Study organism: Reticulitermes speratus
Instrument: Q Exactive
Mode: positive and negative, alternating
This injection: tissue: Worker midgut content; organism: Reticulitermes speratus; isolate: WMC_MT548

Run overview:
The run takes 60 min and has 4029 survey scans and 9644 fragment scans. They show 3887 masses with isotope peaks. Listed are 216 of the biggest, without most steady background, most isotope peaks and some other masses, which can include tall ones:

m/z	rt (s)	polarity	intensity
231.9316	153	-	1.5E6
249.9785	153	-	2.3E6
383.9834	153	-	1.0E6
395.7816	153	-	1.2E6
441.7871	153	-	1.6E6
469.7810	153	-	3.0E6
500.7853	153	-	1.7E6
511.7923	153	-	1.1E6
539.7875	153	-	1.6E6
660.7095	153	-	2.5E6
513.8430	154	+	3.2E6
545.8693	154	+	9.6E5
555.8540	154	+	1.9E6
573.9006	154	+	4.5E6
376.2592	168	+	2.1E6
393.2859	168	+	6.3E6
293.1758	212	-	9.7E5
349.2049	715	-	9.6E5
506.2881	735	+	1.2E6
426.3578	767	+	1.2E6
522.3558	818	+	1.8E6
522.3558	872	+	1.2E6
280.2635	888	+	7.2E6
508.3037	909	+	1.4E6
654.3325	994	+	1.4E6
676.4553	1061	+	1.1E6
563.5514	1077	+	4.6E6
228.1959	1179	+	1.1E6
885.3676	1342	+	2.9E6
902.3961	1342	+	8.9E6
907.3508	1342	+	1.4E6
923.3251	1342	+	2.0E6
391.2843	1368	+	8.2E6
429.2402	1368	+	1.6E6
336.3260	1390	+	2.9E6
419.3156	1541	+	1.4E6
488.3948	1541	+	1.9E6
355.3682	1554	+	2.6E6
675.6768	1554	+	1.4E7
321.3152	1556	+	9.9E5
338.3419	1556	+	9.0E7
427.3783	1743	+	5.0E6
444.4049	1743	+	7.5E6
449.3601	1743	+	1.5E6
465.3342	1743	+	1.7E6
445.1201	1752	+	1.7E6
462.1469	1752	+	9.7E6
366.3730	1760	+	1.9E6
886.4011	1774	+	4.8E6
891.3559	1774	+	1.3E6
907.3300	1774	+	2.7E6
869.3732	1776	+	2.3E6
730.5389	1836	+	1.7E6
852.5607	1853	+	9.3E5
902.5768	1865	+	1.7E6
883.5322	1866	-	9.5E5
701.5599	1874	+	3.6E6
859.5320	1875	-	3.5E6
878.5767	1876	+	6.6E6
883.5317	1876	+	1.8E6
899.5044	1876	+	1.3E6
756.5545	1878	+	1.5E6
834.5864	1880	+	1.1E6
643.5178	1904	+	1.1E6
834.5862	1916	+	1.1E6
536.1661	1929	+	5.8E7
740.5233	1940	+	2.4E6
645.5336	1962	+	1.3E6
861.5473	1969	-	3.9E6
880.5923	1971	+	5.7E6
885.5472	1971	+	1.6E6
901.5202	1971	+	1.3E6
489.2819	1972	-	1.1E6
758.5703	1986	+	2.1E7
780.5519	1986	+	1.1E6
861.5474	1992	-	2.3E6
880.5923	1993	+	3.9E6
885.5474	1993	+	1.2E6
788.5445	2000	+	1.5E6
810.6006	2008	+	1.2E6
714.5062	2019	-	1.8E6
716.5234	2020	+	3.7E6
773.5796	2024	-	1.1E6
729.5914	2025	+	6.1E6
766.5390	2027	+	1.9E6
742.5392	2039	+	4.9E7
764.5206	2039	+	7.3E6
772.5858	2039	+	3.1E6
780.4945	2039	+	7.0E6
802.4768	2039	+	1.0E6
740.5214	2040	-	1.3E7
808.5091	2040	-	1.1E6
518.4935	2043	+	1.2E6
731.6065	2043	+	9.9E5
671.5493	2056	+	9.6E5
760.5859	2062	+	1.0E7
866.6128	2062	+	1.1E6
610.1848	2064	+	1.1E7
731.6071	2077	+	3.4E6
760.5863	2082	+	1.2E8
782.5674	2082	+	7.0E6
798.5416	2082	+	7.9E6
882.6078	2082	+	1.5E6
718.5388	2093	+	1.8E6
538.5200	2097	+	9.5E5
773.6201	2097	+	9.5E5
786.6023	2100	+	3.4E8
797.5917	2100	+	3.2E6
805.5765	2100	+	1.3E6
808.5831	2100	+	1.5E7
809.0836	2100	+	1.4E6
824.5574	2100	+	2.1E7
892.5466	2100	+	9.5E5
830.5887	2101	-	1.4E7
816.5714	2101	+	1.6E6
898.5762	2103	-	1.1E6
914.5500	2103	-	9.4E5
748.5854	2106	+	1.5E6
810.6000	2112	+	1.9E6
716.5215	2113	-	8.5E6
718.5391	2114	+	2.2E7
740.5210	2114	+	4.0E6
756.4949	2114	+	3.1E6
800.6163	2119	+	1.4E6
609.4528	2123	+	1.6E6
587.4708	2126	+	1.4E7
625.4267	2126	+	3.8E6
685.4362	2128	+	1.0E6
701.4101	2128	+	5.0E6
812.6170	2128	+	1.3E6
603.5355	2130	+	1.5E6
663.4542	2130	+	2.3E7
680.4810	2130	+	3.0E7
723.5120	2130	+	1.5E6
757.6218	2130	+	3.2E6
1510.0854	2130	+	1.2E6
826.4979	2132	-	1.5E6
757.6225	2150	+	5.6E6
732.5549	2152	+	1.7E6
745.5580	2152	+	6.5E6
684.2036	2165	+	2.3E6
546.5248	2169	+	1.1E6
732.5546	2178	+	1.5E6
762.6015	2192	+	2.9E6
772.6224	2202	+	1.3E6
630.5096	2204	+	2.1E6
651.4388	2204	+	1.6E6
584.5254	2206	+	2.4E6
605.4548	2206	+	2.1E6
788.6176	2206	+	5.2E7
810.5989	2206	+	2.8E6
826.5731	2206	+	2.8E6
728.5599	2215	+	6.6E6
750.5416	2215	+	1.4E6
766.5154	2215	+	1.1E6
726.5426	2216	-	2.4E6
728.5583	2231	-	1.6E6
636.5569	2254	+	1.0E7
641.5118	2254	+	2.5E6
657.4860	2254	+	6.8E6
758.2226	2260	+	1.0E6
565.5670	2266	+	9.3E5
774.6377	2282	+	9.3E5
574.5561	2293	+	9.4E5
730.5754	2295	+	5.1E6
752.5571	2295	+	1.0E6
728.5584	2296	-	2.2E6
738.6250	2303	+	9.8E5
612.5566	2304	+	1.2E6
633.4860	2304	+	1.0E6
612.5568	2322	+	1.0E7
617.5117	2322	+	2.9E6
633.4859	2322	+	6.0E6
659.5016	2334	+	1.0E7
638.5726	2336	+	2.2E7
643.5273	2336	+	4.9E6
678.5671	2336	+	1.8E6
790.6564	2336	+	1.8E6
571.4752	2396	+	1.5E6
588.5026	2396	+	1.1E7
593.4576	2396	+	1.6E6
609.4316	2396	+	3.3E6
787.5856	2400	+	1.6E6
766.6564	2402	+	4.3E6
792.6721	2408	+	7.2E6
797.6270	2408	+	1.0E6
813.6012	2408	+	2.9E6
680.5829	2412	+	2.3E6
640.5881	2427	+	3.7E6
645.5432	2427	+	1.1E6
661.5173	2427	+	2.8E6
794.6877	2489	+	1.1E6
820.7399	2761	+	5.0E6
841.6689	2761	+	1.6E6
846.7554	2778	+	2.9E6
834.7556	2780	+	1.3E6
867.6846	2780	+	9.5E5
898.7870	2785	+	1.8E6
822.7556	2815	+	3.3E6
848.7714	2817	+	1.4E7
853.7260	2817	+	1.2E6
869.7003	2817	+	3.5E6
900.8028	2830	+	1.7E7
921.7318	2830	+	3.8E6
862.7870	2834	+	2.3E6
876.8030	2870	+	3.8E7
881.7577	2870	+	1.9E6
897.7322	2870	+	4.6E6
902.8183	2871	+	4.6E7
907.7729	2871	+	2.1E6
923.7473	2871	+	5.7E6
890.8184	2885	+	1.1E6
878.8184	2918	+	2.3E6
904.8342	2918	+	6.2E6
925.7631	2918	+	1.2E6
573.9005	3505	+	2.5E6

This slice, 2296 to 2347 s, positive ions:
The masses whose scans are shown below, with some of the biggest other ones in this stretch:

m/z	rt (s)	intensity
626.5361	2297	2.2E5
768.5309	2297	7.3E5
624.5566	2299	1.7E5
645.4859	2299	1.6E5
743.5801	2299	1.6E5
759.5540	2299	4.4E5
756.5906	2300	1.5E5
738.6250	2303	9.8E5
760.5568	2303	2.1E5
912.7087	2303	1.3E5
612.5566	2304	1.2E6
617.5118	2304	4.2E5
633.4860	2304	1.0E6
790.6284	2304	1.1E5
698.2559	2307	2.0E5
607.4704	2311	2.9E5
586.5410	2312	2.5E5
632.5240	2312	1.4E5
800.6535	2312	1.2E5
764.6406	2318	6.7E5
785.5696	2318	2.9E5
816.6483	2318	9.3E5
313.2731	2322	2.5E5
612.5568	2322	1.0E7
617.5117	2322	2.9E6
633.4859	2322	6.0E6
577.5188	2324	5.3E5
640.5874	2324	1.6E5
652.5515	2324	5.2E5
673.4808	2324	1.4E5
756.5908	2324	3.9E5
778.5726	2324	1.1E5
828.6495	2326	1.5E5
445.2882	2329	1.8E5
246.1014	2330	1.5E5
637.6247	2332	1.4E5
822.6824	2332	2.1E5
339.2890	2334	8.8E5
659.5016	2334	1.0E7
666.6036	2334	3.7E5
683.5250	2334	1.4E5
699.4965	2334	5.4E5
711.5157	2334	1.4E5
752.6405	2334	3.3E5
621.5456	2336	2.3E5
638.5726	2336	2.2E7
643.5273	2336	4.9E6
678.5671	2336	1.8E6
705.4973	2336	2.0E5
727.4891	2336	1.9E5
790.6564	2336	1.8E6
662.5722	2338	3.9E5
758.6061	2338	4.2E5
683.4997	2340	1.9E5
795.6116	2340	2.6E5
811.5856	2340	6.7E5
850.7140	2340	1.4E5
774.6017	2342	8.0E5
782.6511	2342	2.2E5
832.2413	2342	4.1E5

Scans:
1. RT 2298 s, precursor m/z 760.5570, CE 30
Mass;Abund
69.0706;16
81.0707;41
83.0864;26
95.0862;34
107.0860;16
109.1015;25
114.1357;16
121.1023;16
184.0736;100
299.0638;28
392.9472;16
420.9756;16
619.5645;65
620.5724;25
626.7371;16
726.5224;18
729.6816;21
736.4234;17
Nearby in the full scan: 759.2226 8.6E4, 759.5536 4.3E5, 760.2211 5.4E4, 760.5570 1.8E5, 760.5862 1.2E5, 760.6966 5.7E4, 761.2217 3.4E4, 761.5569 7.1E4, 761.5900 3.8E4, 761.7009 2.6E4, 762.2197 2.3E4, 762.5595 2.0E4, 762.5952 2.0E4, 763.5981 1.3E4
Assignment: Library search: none. No confident formula. The spectrum may be mixed.

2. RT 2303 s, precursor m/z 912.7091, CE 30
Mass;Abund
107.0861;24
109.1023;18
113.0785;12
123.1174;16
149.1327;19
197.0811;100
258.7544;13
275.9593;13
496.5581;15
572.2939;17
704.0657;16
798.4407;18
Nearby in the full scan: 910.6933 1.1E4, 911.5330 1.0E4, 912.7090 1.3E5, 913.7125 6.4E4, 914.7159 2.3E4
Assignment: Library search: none. No confident formula.

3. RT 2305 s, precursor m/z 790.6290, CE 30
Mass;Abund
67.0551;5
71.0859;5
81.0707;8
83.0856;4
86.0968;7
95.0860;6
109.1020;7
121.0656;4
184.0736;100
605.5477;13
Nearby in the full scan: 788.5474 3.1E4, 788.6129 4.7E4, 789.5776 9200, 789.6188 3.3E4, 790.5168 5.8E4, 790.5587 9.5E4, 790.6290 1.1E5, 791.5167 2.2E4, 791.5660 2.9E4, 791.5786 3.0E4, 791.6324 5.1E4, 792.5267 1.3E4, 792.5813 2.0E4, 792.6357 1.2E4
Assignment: Composition C44H89NO8P+; not identified further. Confidence 1.00.
Annotated peaks: 184.0736: C5H15NO4P+ | 109.1020: C8H13+ | 95.0860: C7H11+ | 86.0968: C5H12N+ | 83.0856: C6H11+ | 81.0707: C6H9+ | 71.0859: C5H11+ | 67.0551: C5H7+

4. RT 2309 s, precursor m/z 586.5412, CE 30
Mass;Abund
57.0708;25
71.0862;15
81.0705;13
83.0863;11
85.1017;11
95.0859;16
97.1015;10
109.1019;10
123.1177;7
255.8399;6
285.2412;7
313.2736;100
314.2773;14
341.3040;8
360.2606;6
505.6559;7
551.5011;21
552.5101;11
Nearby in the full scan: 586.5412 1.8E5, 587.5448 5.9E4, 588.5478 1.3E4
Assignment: C35H72NO5+; most likely C35H68O5 as [M+NH4]+. No structure assigned. Confidence 0.97.
Annotated peaks: 313.2736: C19H37O3+ | 123.1177: C9H15+ | 109.1019: C8H13+ | 97.1015: C7H13+ | 95.0859: C7H11+ | 85.1017: C6H13+ | 83.0863: C6H11+ | 81.0705: C6H9+ | 71.0862: C5H11+ | 57.0708: C4H9+

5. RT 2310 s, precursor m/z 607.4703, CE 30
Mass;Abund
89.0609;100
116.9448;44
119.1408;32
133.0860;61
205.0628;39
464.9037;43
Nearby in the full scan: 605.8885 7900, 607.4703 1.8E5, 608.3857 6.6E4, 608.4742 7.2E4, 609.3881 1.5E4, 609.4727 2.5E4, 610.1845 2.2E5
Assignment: Comes out with scan 4, and the two masses fit one molecule, C35H68O5, as [M+NH4]+ there and [M+K]+ here. So this ion is probably C35H68KO5+.
Annotated peaks: 205.0628: C10H14KO2+

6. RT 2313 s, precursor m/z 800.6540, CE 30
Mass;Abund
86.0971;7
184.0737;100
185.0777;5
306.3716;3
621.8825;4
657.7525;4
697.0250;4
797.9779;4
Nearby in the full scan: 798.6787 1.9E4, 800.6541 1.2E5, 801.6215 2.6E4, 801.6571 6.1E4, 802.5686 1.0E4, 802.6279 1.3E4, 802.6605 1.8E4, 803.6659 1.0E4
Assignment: ether phosphatidylcholine; PC O-38:2; C46H90NO7P; [M+H]+.
Annotated peaks: 184.0737: C5H15NO4P+ | 86.0971: C5H12N+

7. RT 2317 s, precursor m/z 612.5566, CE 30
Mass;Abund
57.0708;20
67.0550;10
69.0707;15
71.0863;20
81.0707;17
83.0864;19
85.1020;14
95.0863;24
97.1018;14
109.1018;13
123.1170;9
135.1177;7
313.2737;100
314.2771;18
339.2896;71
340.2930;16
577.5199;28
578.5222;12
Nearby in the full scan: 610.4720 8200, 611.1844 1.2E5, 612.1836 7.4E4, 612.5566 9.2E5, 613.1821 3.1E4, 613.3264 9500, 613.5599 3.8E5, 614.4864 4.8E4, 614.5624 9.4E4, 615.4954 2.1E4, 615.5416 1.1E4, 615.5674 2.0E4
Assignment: diacylglycerol; DG 16:0_18:1; C37H70O5; [M+NH4]+.
Annotated peaks: 577.5199: C37H69O4+ | 339.2896: C21H39O3+ | 313.2737: C19H37O3+ | 135.1177: C10H15+ | 123.1170: C9H15+ | 109.1018: C8H13+ | 97.1018: C7H13+ | 95.0863: C7H11+ | 85.1020: C6H13+ | 83.0864: C6H11+ | 81.0707: C6H9+ | 71.0863: C5H11+ | 69.0707: C5H9+ | 67.0550: C5H7+ | 57.0708: C4H9+

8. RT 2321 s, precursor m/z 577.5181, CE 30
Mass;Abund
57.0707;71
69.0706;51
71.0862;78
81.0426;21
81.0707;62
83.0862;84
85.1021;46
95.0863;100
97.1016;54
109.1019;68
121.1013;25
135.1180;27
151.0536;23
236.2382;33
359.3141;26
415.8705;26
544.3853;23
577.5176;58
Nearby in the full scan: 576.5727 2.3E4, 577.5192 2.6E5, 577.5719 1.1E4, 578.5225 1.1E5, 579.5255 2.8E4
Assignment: Elutes with scan 7, and the two masses fit one molecule, C37H70O5, as [M+NH4]+ there and [M+H-H2O]+ here. So this ion is probably C37H69O4+.
Annotated peaks: 577.5176: C37H69O4+ (precursor) | 135.1180: C10H15+ | 121.1013: C9H13+ | 109.1019: C8H13+ | 97.1016: C7H13+ | 95.0863: C7H11+ | 85.1021: C6H13+ | 83.0862: C6H11+ | 81.0707: C6H9+ | 71.0862: C5H11+ | 69.0706: C5H9+ | 57.0707: C4H9+

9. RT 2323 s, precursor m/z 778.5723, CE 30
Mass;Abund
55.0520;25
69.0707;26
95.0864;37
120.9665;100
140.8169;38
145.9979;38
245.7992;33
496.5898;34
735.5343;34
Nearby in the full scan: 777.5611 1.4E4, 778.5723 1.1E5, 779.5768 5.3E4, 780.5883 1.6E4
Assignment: Composition C43H82NNaO7P+; not identified further. This ion alone may not settle the call. Some main peaks are unassigned, so the spectrum may be mixed.

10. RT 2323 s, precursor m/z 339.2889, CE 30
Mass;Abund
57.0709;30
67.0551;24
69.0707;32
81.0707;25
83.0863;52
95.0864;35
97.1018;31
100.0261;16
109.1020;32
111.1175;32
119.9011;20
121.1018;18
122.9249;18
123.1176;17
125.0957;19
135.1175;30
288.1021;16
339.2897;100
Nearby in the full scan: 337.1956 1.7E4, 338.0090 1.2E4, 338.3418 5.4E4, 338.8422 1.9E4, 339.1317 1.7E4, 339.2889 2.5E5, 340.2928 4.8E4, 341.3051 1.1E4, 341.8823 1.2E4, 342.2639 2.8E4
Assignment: Composition C21H39O3+; not identified further. Possibly formed in the source. Confidence 0.95.
Annotated peaks: 339.2897: C21H39O3+ (precursor) | 135.1175: C10H15+ | 125.0957: C8H13O+ | 123.1176: C9H15+ | 121.1018: C9H13+ | 111.1175: C8H15+ | 109.1020: C8H13+ | 97.1018: C7H13+ | 95.0864: C7H11+ | 83.0863: C6H11+ | 81.0707: C6H9+ | 69.0707: C5H9+ | 67.0551: C5H7+ | 57.0709: C4H9+

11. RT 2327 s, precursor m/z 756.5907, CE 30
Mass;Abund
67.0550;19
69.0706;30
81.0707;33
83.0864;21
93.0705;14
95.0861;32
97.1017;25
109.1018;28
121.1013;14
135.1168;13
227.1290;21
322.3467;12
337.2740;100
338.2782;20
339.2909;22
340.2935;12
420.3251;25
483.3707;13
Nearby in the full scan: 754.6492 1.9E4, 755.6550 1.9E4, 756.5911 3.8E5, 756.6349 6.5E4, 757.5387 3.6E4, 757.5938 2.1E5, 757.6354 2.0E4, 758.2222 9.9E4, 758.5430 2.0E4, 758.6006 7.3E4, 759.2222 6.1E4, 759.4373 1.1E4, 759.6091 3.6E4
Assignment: Composition C43H83NO7P+; not identified further. Confidence 0.99.
Annotated peaks: 420.3251: C22H47NO4P+ | 339.2909: C21H39O3+ | 337.2740: C21H37O3+ | 322.3467: C22H44N+ | 227.1290: C12H19O4+ | 135.1168: C10H15+ | 121.1013: C9H13+ | 109.1018: C8H13+ | 97.1017: C7H13+ | 95.0861: C7H11+ | 93.0705: C7H9+ | 83.0864: C6H11+ | 81.0707: C6H9+ | 69.0706: C5H9+ | 67.0550: C5H7+

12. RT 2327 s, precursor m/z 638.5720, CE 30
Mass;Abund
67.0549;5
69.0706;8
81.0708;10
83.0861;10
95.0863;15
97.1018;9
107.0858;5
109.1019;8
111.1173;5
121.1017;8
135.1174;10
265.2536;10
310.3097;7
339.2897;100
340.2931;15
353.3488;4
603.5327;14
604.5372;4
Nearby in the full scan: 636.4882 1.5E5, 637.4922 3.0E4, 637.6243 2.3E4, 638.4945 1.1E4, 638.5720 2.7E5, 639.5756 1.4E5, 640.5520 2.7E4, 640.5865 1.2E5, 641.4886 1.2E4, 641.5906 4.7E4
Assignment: Tentative composition C39H76NO5+.
Annotated peaks: 339.2897: C21H39O3+ | 265.2536: C18H33O+ | 135.1174: C10H15+ | 121.1017: C9H13+ | 111.1173: C8H15+ | 109.1019: C8H13+ | 107.0858: C8H11+ | 97.1018: C7H13+ | 95.0863: C7H11+ | 83.0861: C6H11+ | 81.0708: C6H9+ | 69.0706: C5H9+ | 67.0549: C5H7+

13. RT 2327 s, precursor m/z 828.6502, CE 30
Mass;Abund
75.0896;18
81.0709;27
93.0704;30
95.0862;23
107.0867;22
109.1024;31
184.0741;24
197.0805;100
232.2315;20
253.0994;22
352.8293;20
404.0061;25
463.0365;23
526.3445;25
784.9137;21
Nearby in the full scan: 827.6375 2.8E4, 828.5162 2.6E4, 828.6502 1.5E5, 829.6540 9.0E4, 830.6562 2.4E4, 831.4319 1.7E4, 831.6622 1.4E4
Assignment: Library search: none. No confident formula.

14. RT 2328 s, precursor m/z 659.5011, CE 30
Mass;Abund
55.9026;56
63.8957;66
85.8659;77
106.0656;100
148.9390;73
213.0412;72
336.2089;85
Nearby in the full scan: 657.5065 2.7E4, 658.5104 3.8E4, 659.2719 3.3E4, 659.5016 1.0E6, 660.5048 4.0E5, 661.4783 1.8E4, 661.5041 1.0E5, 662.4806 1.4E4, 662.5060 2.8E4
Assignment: Appears at about the same time as scan 12, and together they fit one molecule, C39H72O5, as [M+NH4]+ there and [M+K]+ here. The ion is then C39H72KO5+.

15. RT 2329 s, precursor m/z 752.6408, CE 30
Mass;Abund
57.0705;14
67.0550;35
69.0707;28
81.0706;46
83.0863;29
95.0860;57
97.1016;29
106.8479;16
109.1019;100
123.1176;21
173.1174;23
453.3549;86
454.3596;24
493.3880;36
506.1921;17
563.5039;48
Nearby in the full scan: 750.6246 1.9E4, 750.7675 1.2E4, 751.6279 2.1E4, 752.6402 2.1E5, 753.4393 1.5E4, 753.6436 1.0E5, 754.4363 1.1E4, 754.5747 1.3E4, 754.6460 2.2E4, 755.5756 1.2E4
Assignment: Tentative composition C45H86NO7+.
Annotated peaks: 563.5039: C36H67O4+ | 173.1174: C9H17O3+ | 123.1176: C9H15+ | 109.1019: C8H13+ | 97.1016: C7H13+ | 95.0860: C7H11+ | 83.0863: C6H11+ | 81.0706: C6H9+ | 69.0707: C5H9+ | 67.0550: C5H7+ | 57.0705: C4H9+

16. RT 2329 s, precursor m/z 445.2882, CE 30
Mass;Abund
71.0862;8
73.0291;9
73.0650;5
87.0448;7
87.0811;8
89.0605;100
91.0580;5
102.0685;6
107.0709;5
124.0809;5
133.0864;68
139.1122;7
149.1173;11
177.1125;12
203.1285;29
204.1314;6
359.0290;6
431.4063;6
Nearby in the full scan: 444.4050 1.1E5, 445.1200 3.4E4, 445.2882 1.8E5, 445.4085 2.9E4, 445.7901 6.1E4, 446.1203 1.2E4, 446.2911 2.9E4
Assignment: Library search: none. No confident formula.

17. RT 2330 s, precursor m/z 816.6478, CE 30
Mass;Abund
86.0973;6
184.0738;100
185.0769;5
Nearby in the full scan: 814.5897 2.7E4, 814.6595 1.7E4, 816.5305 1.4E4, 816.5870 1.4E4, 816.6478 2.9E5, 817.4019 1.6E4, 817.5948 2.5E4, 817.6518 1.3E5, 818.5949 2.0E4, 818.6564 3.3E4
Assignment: [M+H]+ of PC 38:1, C46H90NO8P (rule-based lipid annotation). Only the total of carbons and double bonds is known.
Annotated peaks: 184.0738: C5H15NO4P+ | 86.0973: C5H12N+

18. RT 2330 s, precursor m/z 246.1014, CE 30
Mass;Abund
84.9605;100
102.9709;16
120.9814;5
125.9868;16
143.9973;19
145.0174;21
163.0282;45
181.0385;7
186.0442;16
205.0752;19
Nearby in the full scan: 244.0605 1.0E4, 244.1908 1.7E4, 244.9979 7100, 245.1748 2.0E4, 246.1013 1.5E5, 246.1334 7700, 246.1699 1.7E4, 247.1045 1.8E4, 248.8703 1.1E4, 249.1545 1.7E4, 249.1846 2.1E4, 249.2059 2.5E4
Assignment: Likely calcium adduct ion: CaC9H20NO4+. Confidence 0.85.

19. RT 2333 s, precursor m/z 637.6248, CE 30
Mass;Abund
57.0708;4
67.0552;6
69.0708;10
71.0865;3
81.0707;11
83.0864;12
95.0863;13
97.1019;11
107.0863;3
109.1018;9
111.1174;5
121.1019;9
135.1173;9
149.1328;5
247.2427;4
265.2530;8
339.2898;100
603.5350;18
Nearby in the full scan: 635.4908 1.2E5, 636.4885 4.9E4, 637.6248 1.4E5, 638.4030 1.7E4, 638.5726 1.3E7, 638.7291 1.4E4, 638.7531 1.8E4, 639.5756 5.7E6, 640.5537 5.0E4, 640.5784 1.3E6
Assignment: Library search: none. No confident formula.

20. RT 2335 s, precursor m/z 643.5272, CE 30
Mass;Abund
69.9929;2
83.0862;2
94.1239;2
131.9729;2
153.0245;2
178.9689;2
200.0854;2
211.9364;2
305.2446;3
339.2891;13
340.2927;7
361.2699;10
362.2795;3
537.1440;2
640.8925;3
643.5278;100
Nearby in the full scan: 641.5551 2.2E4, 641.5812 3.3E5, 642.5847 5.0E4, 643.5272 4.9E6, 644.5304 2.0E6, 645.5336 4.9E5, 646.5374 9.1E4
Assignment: Elutes with scan 12, and together they fit one molecule, C39H72O5, as [M+NH4]+ there and [M+Na]+ here. The ion is then C39H72NaO5+.

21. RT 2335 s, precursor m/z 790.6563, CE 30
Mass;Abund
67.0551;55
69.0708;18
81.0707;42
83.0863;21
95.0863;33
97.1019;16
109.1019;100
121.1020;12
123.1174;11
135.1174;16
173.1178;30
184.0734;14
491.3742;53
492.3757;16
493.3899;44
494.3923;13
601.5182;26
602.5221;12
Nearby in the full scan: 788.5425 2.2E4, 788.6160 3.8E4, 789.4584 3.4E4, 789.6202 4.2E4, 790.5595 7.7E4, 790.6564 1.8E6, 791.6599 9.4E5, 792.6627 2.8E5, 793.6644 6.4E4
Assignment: C48H88NO7+; most likely C48H84O7 as [M+NH4]+. No structure assigned. Confidence 0.96. Class: Glycerolipids.
Annotated peaks: 493.3899: C30H53O5+ | 491.3742: C30H51O5+ | 173.1178: C9H17O3+ | 135.1174: C10H15+ | 123.1174: C9H15+ | 121.1020: C9H13+ | 109.1019: C8H13+ | 97.1019: C7H13+ | 95.0863: C7H11+ | 83.0863: C6H11+ | 81.0707: C6H9+ | 69.0708: C5H9+ | 67.0551: C5H7+

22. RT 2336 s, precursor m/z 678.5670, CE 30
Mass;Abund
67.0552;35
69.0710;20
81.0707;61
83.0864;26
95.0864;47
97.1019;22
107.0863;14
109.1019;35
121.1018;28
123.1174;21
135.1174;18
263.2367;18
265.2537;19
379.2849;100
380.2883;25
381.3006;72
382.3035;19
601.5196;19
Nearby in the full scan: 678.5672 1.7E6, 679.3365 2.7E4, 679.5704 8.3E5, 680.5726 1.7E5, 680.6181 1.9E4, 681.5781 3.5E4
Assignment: Tentative composition C41H76NO6+.
Annotated peaks: 601.5196: C39H69O4+ | 381.3006: C23H41O4+ | 379.2849: C23H39O4+ | 265.2537: C18H33O+ | 263.2367: C18H31O+ | 135.1174: C10H15+ | 123.1174: C9H15+ | 121.1018: C9H13+ | 109.1019: C8H13+ | 107.0863: C8H11+ | 97.1019: C7H13+ | 95.0864: C7H11+ | 83.0864: C6H11+ | 81.0707: C6H9+ | 69.0710: C5H9+ | 67.0552: C5H7+

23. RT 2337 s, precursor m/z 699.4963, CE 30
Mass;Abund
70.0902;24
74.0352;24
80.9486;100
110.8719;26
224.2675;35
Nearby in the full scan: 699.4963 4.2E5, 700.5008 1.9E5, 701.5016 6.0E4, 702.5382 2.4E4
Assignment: Appears at about the same time as scan 22, and together they fit one molecule, C41H72O6, as [M+NH4]+ there and [M+K]+ here. So this ion is probably C41H72KO6+.

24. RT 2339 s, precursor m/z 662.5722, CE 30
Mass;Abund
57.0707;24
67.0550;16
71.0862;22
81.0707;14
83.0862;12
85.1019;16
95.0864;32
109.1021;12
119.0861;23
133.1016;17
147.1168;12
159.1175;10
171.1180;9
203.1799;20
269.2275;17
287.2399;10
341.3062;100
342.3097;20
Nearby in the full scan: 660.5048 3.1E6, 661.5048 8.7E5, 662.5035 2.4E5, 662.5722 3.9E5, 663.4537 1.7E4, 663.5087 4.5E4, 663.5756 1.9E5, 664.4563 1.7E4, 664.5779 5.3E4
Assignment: Tentative composition C41H76NO5+.
Annotated peaks: 341.3062: C21H41O3+ | 269.2275: C20H29+ | 203.1799: C15H23+ | 171.1180: C13H15+ | 159.1175: C12H15+ | 147.1168: C11H15+ | 133.1016: C10H13+ | 119.0861: C9H11+ | 109.1021: C8H13+ | 95.0864: C7H11+ | 85.1019: C6H13+ | 83.0862: C6H11+ | 81.0707: C6H9+ | 71.0862: C5H11+ | 67.0550: C5H7+ | 57.0707: C4H9+

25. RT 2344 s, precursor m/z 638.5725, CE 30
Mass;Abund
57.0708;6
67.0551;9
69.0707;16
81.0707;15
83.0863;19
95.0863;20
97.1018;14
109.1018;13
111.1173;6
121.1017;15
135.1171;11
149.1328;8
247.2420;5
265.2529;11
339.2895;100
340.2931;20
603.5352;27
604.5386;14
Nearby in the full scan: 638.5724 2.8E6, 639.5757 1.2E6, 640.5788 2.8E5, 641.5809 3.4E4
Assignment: Fragments are those of a diacylglycerol. Mass fits DG 18:1_18:1, C39H72O5, as [M+NH4]+.
Annotated peaks: 603.5352: C39H71O4+ | 339.2895: C21H39O3+ | 265.2529: C18H33O+ | 247.2420: C18H31+ | 149.1328: C11H17+ | 135.1171: C10H15+ | 121.1017: C9H13+ | 111.1173: C8H15+ | 109.1018: C8H13+ | 97.1018: C7H13+ | 95.0863: C7H11+ | 83.0863: C6H11+ | 81.0707: C6H9+ | 69.0707: C5H9+ | 67.0551: C5H7+ | 57.0708: C4H9+

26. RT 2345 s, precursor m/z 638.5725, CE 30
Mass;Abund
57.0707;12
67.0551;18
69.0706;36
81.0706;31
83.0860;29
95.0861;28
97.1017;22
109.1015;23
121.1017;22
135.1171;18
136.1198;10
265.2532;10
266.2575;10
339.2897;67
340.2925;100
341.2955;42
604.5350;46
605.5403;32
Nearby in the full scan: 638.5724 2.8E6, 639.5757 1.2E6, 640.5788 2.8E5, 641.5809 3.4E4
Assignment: Composition C39H76NO5+; not identified further. Confidence 0.98.
Annotated peaks: 605.5403: C38H71NO4+• | 339.2897: C21H39O3+ | 265.2532: C18H33O+ | 135.1171: C10H15+ | 121.1017: C9H13+ | 109.1015: C8H13+ | 97.1017: C7H13+ | 95.0861: C7H11+ | 83.0860: C6H11+ | 81.0706: C6H9+ | 69.0706: C5H9+ | 67.0551: C5H7+ | 57.0707: C4H9+

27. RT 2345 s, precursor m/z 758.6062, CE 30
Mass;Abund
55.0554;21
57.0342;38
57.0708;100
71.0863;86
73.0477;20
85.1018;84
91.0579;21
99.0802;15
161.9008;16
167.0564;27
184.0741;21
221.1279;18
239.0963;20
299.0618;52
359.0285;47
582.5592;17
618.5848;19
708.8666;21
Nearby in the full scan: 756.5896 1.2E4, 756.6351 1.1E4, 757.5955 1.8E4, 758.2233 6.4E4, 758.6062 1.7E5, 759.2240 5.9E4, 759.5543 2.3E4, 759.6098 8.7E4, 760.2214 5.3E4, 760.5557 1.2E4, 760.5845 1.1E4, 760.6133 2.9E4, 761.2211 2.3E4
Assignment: Tentative composition C43H85NO7P+.
Annotated peaks: 618.5848: C40H76NO3+ | 184.0741: C5H15NO4P+ | 99.0802: C6H11O+ | 85.1018: C6H13+ | 71.0863: C5H11+ | 57.0708: C4H9+ | 57.0342: C3H5O+ | 55.0554: C4H7+

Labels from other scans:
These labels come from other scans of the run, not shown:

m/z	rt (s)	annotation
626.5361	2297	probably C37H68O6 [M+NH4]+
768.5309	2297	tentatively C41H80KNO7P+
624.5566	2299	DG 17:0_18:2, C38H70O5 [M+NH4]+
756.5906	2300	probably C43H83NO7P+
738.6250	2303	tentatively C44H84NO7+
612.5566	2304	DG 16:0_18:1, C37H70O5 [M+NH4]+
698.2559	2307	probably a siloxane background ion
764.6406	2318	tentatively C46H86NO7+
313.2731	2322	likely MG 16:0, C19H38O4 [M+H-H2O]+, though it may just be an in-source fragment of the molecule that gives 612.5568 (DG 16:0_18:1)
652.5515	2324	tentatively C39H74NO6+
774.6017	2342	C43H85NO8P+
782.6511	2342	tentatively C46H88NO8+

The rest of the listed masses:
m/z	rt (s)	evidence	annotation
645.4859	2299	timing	probably [M+K]+ of the molecule that gives 624.5566 (DG 17:0_18:2)
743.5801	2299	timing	probably [M+Na]+ of the molecule that gives 738.6250 (tentatively C44H80O7)
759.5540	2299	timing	probably [M+K]+ of the molecule that gives 738.6250 (tentatively C44H80O7)
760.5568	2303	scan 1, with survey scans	probably an isotope peak of 759.5540
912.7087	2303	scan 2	no label
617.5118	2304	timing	probably [M+Na]+ of the molecule that gives 612.5566 (DG 16:0_18:1)
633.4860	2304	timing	probably [M+K]+ of the molecule that gives 612.5566 (DG 16:0_18:1)
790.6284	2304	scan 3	C44H89NO8P+
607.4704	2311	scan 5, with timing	probably [M+K]+ of the molecule that gives 586.5410 (C35H68O5)
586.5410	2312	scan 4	probably C35H68O5 [M+NH4]+
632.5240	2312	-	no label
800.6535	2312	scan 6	PC O-38:2, C46H90NO7P [M+H]+
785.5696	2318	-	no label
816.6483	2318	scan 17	PC 38:1, C46H90NO8P [M+H]+
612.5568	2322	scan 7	DG 16:0_18:1, C37H70O5 [M+NH4]+
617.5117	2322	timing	probably [M+Na]+ of the molecule that gives 612.5568 (DG 16:0_18:1)
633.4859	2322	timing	probably [M+K]+ of the molecule that gives 612.5568 (DG 16:0_18:1)
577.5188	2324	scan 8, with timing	probably [M+H-H2O]+ of the molecule that gives 612.5568 (DG 16:0_18:1)
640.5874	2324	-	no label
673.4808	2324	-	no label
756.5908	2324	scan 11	C43H83NO7P+
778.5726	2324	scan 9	probably C43H82NNaO7P+ (the spectrum may be mixed)
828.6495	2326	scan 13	no label
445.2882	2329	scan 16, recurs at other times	no label (perhaps background, or a peak's tail)
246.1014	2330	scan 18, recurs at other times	probably a calcium adduct ion (perhaps background, or a peak's tail)
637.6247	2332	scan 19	no label
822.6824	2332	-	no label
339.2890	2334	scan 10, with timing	C21H39O3+, probably an in-source fragment of the molecule that gives 638.5726 (DG 18:1_18:1)
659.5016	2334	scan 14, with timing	probably [M+K]+ of the molecule that gives 638.5726 (DG 18:1_18:1)
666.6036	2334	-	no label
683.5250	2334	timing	probably [M+Na]+ of the molecule that gives 678.5671 (tentatively C41H72O6)
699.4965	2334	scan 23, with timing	probably [M+K]+ of the molecule that gives 678.5671 (tentatively C41H72O6)
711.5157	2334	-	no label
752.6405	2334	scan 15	tentatively C45H86NO7+
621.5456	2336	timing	probably [M+H]+ of the molecule that gives 638.5726 (DG 18:1_18:1)
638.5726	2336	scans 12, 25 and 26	DG 18:1_18:1, C39H72O5 [M+NH4]+
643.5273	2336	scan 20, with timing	probably [M+Na]+ of the molecule that gives 638.5726 (DG 18:1_18:1)
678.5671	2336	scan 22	tentatively C41H76NO6+, which with 683.5250 and 699.4965 fits [M+NH4]+ of C41H72O6
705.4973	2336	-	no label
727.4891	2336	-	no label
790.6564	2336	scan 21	probably C48H84O7 [M+NH4]+
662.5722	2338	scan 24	tentatively C41H76NO5+
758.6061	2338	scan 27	tentatively C43H85NO7P+
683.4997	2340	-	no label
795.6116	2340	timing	probably [M+Na]+ of the molecule that gives 790.6564 (C48H84O7)
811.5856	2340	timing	probably [M+K]+ of the molecule that gives 790.6564 (C48H84O7)
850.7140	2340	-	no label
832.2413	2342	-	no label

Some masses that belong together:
- At 2299 s, 2 masses probably come from one molecule, DG 17:0_18:2 (C38H70O5): 624.5566 [M+NH4]+ and 645.4859 [M+K]+.
- At 2303 s, 3 masses probably come from one molecule, C44H80O7: 738.6250 [M+NH4]+, 743.5801 [M+Na]+ and 759.5540 [M+K]+.
- At 2304 s, 3 masses probably come from one molecule, DG 16:0_18:1 (C37H70O5): 612.5566 [M+NH4]+, 617.5118 [M+Na]+ and 633.4860 [M+K]+.
- At 2312 s, 2 masses probably come from one molecule, C35H68O5: 586.5410 [M+NH4]+ and 607.4704 [M+K]+.
- At 2322 s, 4 masses probably come from one molecule, DG 16:0_18:1 (C37H70O5): 612.5568 [M+NH4]+, 617.5117 [M+Na]+, 633.4859 [M+K]+ and 577.5188 [M+H-H2O]+.
- At 2336 s, 5 masses probably come from one molecule, DG 18:1_18:1 (C39H72O5): 638.5726 [M+NH4]+, 621.5456 [M+H]+, 643.5273 [M+Na]+, 659.5016 [M+K]+ and 339.2890 fragment.
- At 2336 s, 3 masses probably come from one molecule, C48H84O7: 790.6564 [M+NH4]+, 795.6116 [M+Na]+ and 811.5856 [M+K]+.
- At 2336 s, 3 masses probably come from one molecule, C41H72O6: 678.5671 [M+NH4]+, 683.5250 [M+Na]+ and 699.4965 [M+K]+.